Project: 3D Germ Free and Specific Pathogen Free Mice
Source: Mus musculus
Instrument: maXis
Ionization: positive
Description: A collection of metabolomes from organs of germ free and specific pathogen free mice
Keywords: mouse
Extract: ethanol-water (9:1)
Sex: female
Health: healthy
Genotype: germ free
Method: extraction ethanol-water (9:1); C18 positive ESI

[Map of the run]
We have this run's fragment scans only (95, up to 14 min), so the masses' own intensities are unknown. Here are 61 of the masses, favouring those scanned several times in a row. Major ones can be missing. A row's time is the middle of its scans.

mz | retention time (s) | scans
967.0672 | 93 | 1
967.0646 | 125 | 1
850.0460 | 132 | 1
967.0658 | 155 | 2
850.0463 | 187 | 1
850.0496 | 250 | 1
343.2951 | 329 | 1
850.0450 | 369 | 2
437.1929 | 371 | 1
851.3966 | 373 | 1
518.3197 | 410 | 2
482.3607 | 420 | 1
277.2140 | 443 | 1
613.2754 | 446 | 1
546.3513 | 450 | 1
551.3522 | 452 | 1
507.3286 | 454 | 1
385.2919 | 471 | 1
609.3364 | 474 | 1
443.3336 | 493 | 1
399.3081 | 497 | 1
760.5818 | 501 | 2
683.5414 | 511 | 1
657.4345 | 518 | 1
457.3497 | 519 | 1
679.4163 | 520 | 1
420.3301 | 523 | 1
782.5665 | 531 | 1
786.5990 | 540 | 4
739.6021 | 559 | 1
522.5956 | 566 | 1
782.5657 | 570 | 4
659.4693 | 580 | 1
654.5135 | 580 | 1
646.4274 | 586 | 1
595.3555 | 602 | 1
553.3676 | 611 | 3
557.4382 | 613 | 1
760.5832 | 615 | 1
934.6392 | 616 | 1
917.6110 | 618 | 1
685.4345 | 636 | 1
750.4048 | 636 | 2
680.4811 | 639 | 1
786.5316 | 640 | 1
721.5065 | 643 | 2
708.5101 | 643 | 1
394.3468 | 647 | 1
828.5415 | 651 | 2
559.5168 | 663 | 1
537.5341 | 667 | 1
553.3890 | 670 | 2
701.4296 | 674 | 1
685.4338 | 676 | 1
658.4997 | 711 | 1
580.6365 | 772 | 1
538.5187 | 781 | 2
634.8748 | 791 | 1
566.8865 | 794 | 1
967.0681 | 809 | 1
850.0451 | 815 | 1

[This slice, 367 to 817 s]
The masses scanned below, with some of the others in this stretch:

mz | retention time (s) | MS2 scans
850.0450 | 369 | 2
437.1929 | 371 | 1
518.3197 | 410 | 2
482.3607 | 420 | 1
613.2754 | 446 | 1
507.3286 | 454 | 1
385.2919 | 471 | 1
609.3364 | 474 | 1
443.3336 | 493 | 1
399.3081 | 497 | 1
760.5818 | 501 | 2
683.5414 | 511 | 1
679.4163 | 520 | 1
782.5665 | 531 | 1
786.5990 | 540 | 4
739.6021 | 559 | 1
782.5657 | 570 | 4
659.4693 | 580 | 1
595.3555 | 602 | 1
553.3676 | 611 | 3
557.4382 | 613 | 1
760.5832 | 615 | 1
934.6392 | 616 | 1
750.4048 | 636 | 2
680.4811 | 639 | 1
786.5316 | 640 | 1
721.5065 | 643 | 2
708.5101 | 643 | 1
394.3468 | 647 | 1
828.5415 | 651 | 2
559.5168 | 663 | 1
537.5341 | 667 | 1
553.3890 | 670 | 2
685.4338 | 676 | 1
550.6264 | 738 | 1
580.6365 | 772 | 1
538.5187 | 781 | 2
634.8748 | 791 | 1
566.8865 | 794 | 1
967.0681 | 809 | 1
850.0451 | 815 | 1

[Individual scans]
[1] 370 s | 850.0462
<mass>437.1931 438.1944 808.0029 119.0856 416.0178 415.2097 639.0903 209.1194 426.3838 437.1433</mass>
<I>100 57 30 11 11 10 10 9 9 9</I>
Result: Precursor loses C3H6 to 808.0029. By mass alone: 119.0856 C9H11+. No formula scored well. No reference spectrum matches.

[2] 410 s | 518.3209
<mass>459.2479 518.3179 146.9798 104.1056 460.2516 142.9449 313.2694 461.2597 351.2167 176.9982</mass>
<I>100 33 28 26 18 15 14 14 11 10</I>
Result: Likely the lipid LPC 16:0 (C24H50NO7P, [M+Na]+).

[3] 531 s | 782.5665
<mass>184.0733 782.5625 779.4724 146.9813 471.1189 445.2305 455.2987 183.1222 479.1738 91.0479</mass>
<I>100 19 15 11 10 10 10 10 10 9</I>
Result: Likely the lipid PC 36:4 (C44H80NO8P, [M+H]+).
Peak formulas, by exact mass: m/z 184.0733 C5H15NO4P+ | m/z 782.5625 C44H81NO8P+ (precursor)

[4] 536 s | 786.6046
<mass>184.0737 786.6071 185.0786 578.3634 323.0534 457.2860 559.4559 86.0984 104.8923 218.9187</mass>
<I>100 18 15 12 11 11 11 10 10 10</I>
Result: Composition C44H85NO8P+; not identified further. This scan alone may not settle the call.

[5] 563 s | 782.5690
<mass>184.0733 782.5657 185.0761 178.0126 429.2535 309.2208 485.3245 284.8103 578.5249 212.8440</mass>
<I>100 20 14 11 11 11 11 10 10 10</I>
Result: Likely the lipid PC 36:4 (C44H80NO8P, [M+H]+).
Peak formulas, by exact mass: m/z 184.0733 C5H15NO4P+ | m/z 429.2535 C26H38O3P+ | m/z 485.3245 C23H50O8P+ | m/z 578.5249 C33H73NO4P+ | m/z 782.5657 C44H81NO8P+ (precursor)

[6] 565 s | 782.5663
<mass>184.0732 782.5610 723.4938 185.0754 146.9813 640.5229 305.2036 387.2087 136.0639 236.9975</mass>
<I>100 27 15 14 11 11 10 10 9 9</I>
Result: Likely the lipid PC 36:4 (C44H80NO8P, [M+H]+).
Peak formulas, by exact mass: m/z 184.0732 C5H15NO4P+ | m/z 723.4938 C41H72O8P+ (loss of C3H9N) | m/z 782.5610 C44H81NO8P+ (precursor)

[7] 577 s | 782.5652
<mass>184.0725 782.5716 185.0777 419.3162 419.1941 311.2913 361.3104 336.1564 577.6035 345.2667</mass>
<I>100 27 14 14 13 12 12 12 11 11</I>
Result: A weak lead: PC 36:4, C44H80NO8P, [M+H]+.
Peak formulas, by exact mass: m/z 184.0725 C5H15NO4P+ | m/z 336.1564 C14H27NO6P+ | m/z 345.2667 C22H35NO2+• | m/z 361.3104 C24H41O2+ | m/z 419.3162 C26H43O4+ | m/z 782.5716 C44H81NO8P+ (precursor)

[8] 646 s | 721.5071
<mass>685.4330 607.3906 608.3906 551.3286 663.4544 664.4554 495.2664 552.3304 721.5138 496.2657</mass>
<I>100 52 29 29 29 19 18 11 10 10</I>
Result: Best ion formula, uncertain: C44H70N2O4P+. Another ion of the same compound would help confirm this.

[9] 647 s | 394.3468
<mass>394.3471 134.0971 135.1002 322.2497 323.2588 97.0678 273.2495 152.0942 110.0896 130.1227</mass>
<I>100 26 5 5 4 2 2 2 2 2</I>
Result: [M+H]+ of C28H43N; best candidate, uncertain: DODPA, CC(C)(C)CC(C)(C)c1ccc(Nc2ccc(C(C)(C)CC(C)(C)C)cc2)cc1. Likely class: Benzene and substituted derivatives.
Structure candidates for C28H43N [M+H]+, most likely first: DODPA, CC(C)(C)CC(C)(C)c1ccc(Nc2ccc(C(C)(C)CC(C)(C)C)cc2)cc1, p=0.52 | CCC(C)CC(C)(C)c1ccc(Nc2ccc(C(C)(C)CC(C)(C)C)cc2)cc1, p=0.04 | other, p=0.44
Peak formulas, by exact mass: m/z 134.0971 C9H12N+ | m/z 323.2588 C23H33N+• | m/z 394.3471 C28H44N+ (precursor)

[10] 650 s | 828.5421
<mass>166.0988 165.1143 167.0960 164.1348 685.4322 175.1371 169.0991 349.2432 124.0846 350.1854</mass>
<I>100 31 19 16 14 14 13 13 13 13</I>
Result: No formula scored well. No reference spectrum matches.

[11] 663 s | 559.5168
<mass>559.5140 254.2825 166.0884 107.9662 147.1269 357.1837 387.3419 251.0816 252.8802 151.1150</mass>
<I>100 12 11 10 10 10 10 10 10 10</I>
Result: Best ion formula, uncertain: C34H68N2NaO2+. Another ion of the same compound would help confirm this.

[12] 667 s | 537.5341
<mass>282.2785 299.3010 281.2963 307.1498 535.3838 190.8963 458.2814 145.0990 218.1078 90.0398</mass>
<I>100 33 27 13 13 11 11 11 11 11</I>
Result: Likely formula C34H68N2O2 ([M+H]+, ion C34H69N2O2+). Much of the strong signal is not assigned to this ion.

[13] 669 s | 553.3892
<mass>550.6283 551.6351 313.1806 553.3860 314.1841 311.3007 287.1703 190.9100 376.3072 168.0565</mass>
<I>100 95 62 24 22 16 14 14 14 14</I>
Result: Best ion formula, uncertain: C33H54NaO5+. This scan alone may not settle the call. Much of the strong signal is not assigned to this ion.

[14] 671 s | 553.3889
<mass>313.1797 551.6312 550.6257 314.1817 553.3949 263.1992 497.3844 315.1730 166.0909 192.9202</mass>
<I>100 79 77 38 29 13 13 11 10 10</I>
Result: Best ion formula, uncertain: C33H54NaO5+. This scan alone may not settle the call. Much of the strong signal is not assigned to this ion.

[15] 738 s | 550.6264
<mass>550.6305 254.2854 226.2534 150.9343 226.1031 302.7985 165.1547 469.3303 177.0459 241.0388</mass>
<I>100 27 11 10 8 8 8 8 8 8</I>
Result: Best ion formula, uncertain: C38H80N+.

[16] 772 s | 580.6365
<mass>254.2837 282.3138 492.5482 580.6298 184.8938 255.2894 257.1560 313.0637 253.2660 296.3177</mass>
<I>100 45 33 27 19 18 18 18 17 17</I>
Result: Best ion formula, uncertain: C39H82NO+. This scan alone may not settle the call. Much of the strong signal is not assigned to this ion.

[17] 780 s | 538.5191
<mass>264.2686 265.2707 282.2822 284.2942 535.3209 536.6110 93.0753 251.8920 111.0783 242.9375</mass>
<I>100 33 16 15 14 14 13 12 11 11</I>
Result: A weak lead: Cer 34:1;O2, C34H67NO3, [M+H]+.

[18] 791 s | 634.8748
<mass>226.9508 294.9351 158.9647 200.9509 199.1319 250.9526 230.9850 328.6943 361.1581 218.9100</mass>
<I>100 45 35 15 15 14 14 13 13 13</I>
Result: Likely salt cluster ion. This scan alone may not settle the call.

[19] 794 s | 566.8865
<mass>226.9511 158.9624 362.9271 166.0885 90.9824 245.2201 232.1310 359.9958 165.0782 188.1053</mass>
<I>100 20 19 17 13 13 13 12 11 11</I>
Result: Likely salt cluster ion. This scan alone may not settle the call.

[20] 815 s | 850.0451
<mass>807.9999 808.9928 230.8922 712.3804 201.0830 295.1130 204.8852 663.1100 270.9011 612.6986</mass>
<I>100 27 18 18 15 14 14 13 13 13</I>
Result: Precursor loses C3H6 to 807.9999. No formula scored well. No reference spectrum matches.

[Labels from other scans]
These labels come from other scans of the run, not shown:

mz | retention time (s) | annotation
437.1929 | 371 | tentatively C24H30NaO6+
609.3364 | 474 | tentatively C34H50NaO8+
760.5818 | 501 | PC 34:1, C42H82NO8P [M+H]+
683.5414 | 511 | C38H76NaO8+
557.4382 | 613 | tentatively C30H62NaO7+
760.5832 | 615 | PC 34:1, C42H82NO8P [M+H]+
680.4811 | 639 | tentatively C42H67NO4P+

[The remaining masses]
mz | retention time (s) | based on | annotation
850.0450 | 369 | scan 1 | unknown
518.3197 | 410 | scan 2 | likely LPC 16:0, C24H50NO7P [M+Na]+
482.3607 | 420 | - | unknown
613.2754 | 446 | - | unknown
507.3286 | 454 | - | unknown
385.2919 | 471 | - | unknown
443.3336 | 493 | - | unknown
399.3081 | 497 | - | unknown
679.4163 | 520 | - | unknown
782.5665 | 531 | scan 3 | likely PC 36:4, C44H80NO8P [M+H]+
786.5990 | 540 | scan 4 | probably C44H85NO8P+
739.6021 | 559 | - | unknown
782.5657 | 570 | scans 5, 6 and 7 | likely PC 36:4, C44H80NO8P [M+H]+
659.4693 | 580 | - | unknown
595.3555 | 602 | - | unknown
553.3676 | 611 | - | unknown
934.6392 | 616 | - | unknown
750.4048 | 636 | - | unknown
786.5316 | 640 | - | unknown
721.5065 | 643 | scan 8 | tentatively C44H70N2O4P+
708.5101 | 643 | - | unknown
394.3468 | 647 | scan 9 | tentatively DODPA, C28H43N [M+H]+, usually a lab contaminant
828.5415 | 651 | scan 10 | unknown
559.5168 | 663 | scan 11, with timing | probably [M+Na]+ of the molecule that gives 537.5341 (C34H68N2O2)
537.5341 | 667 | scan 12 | probably C34H68N2O2 [M+H]+ (the spectrum may be mixed)
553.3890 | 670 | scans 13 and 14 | tentatively C33H54NaO5+ (the spectrum may be mixed)
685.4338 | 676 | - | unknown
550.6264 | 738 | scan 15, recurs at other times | tentatively C38H80N+ (perhaps background, or a peak's tail)
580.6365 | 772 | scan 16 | tentatively C39H82NO+ (the spectrum may be mixed)
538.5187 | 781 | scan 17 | tentatively Cer 34:1;O2, C34H67NO3 [M+H]+
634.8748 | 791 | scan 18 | probably a salt cluster ion
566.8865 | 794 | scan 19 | probably a salt cluster ion
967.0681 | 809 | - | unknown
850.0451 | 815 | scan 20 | unknown

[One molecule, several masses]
- At 667 s, 2 masses probably come from one molecule, C34H68N2O2: 537.5341 [M+H]+ and 559.5168 [M+Na]+.